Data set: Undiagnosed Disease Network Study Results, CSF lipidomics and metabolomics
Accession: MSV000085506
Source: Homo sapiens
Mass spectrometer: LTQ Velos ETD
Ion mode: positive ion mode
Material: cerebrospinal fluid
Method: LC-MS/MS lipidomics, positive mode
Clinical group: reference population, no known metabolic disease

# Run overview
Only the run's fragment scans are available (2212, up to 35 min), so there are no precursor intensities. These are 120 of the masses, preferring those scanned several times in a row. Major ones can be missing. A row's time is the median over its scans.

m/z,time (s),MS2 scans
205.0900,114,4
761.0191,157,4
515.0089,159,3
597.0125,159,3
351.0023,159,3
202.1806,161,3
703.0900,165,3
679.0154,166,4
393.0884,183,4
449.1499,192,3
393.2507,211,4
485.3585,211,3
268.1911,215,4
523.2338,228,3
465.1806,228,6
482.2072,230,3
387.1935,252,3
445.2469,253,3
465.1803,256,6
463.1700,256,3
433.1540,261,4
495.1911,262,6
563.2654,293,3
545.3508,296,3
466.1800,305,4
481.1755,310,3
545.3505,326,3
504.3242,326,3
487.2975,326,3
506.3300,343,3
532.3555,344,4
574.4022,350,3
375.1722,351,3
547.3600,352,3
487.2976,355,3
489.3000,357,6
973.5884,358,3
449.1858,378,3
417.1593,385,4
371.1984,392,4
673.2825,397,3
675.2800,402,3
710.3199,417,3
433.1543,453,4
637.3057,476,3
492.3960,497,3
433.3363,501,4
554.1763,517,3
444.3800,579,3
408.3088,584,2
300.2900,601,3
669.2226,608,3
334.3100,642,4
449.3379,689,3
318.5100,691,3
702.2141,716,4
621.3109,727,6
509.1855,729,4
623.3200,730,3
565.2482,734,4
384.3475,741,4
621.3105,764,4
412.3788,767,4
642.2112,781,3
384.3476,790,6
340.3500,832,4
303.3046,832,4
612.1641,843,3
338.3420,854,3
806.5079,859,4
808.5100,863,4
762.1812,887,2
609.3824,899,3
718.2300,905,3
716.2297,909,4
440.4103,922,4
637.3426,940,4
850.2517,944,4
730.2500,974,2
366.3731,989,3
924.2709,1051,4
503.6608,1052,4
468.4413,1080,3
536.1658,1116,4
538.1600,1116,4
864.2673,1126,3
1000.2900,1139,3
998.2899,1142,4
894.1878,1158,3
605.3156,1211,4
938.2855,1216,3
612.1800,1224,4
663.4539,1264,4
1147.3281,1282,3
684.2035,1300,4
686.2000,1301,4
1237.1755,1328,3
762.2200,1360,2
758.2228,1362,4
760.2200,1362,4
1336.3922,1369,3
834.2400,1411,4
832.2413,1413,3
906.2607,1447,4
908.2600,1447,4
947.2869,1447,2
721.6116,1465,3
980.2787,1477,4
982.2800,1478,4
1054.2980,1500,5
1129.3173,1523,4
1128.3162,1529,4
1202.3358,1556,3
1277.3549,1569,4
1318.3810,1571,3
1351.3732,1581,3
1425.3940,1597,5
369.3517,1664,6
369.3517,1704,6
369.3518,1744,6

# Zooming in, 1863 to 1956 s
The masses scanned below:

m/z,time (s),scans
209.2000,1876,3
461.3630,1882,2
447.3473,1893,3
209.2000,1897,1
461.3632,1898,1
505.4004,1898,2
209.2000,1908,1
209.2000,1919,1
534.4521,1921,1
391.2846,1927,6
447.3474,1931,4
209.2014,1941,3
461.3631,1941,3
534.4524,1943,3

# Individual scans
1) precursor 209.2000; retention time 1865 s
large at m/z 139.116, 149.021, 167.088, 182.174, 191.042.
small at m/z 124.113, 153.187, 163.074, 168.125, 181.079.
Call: Reads as siloxane background ion. This scan alone may not settle the call. (p = 0.93)

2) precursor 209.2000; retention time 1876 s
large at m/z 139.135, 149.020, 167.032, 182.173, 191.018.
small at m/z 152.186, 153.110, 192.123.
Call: Reads as siloxane background ion. This scan alone may not settle the call. (p = 0.89)

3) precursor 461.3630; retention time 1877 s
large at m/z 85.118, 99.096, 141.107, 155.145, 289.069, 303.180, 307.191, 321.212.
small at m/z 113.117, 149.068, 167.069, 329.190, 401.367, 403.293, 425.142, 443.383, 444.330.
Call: Ion formula probably C29H49O4+. This ion alone may not settle the call. Much of the strong signal is not assigned to this ion.

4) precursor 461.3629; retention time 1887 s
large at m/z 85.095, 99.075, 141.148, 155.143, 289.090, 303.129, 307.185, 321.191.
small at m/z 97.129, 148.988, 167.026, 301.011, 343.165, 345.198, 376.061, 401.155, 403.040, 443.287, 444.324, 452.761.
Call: Ion formula probably C29H49O4+. This ion alone may not settle the call. Much of the strong signal is not assigned to this ion.

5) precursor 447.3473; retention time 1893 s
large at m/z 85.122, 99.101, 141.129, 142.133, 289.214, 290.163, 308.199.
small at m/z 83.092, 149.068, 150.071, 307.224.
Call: Ion formula probably C28H47O4+.

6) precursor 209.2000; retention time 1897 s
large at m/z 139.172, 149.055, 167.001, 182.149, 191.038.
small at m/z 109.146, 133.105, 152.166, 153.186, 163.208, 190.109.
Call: Ion formula probably C13H25N2+. This scan alone may not settle the call. Much of the strong signal is not assigned to this ion.

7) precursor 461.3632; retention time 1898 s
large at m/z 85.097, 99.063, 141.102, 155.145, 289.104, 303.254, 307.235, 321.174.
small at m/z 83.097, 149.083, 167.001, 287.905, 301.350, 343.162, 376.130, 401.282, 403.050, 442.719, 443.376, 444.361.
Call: Ion formula probably C29H49O4+. This ion alone may not settle the call. Much of the strong signal is not assigned to this ion.

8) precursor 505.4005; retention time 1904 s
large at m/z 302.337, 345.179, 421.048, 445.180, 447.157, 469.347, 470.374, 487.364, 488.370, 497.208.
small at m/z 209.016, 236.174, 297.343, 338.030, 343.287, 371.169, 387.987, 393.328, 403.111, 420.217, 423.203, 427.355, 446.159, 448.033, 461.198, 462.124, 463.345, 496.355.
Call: Ion formula probably C30H53N2O4+. This scan alone may not settle the call.

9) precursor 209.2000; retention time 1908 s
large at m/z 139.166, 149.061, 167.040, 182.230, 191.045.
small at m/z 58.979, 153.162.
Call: Ion formula probably C13H25N2+. This scan alone may not settle the call. Much of the strong signal is not assigned to this ion.

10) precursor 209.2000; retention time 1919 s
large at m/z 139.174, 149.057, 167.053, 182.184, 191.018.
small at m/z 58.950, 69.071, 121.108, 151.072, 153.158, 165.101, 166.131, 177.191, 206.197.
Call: Ion formula probably C13H25N2+. This scan alone may not settle the call. Much of the strong signal is not assigned to this ion.

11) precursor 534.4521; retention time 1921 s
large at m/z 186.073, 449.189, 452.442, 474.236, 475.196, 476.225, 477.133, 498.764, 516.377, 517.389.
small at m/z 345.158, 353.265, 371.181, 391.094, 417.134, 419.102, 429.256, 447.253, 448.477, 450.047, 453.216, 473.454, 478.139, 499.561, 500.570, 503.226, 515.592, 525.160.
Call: Ion formula probably C33H60NO4+. This scan alone may not settle the call.

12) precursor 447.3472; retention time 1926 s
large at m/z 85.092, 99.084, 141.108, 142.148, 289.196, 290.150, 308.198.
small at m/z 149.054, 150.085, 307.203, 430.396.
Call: Ion formula probably C28H47O4+. Much of the strong signal is not assigned to this ion.

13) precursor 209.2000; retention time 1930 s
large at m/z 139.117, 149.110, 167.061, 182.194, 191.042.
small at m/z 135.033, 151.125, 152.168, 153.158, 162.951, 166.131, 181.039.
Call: Ion formula probably C13H25N2+. This scan alone may not settle the call. Much of the strong signal is not assigned to this ion.

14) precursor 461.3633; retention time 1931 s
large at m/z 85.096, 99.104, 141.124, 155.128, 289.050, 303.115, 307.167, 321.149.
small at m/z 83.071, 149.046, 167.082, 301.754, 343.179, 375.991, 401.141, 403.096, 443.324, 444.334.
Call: Ion formula probably C29H49O4+. This ion alone may not settle the call. Much of the strong signal is not assigned to this ion.

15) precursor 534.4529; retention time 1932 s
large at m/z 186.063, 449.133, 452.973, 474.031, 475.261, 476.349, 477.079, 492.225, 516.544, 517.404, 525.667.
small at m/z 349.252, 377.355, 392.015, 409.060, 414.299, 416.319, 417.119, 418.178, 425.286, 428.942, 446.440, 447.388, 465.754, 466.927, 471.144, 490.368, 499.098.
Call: Ion formula probably C33H60NO4+. This scan alone may not settle the call. Much of the strong signal is not assigned to this ion.

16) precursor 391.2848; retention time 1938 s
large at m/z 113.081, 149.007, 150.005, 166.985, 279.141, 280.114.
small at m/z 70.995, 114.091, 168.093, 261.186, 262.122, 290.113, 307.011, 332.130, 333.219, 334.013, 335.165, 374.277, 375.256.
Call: Ion formula probably C24H39O4+. This scan alone may not settle the call. Much of the strong signal is not assigned to this ion.

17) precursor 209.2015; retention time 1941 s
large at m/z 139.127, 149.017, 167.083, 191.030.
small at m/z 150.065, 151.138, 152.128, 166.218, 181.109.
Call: Ion formula probably C13H25N2+. This scan alone may not settle the call. Much of the strong signal is not assigned to this ion.

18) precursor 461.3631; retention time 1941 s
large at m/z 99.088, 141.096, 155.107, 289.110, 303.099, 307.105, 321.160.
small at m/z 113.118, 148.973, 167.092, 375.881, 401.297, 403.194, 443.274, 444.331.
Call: Ion formula probably C29H49O4+. This scan alone may not settle the call. Much of the strong signal is not assigned to this ion.

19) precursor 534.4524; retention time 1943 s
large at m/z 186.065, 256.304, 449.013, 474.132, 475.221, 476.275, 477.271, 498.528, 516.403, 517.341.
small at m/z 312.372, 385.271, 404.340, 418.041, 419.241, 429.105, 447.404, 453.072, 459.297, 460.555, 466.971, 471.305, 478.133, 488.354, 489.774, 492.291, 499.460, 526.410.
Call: Ion formula probably C33H60NO4+. This scan alone may not settle the call.

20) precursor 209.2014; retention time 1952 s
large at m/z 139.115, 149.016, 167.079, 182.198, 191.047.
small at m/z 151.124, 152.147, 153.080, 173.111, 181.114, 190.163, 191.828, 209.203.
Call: Ion formula probably C13H25N2+. This scan alone may not settle the call. Much of the strong signal is not assigned to this ion.

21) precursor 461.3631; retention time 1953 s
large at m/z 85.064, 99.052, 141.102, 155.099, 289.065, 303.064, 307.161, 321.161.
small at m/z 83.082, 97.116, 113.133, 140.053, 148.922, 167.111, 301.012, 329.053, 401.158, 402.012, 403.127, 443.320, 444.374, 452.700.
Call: Ion formula probably C29H49O4+. This scan alone may not settle the call. Much of the strong signal is not assigned to this ion.

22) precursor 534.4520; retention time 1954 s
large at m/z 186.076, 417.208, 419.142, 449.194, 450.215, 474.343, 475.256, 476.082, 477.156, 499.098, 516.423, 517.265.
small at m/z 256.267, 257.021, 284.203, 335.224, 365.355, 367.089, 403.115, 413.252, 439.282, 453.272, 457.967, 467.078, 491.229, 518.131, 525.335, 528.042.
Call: Ion formula probably C33H60NO4+. This scan alone may not settle the call.

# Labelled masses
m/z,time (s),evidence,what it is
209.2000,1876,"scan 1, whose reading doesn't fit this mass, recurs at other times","not assigned (perhaps background, or a peak's tail)"
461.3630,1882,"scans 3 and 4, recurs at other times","tentatively C29H49O4+ (the spectrum may be mixed) (perhaps background, or a peak's tail)"
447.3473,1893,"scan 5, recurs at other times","tentatively C28H47O4+ (perhaps background, or a peak's tail)"
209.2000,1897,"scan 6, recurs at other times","tentatively C13H25N2+ (the spectrum may be mixed) (perhaps background, or a peak's tail)"
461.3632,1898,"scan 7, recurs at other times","tentatively C29H49O4+ (the spectrum may be mixed) (perhaps background, or a peak's tail)"
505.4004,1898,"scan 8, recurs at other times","tentatively C30H53N2O4+ (perhaps background, or a peak's tail)"
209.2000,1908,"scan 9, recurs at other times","tentatively C13H25N2+ (the spectrum may be mixed) (perhaps background, or a peak's tail)"
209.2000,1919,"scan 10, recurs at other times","tentatively C13H25N2+ (the spectrum may be mixed) (perhaps background, or a peak's tail)"
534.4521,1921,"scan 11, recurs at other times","tentatively C33H60NO4+ (perhaps background, or a peak's tail)"
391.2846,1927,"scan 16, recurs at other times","tentatively C24H39O4+ (the spectrum may be mixed) (perhaps background, or a peak's tail)"
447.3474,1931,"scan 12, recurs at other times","tentatively C28H47O4+ (the spectrum may be mixed) (perhaps background, or a peak's tail)"
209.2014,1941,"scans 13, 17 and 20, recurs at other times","tentatively C13H25N2+ (the spectrum may be mixed) (perhaps background, or a peak's tail)"
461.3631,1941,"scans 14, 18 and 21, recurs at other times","tentatively C29H49O4+ (the spectrum may be mixed) (perhaps background, or a peak's tail)"
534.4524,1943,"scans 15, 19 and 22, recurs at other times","tentatively C33H60NO4+ (the spectrum may be mixed) (perhaps background, or a peak's tail)"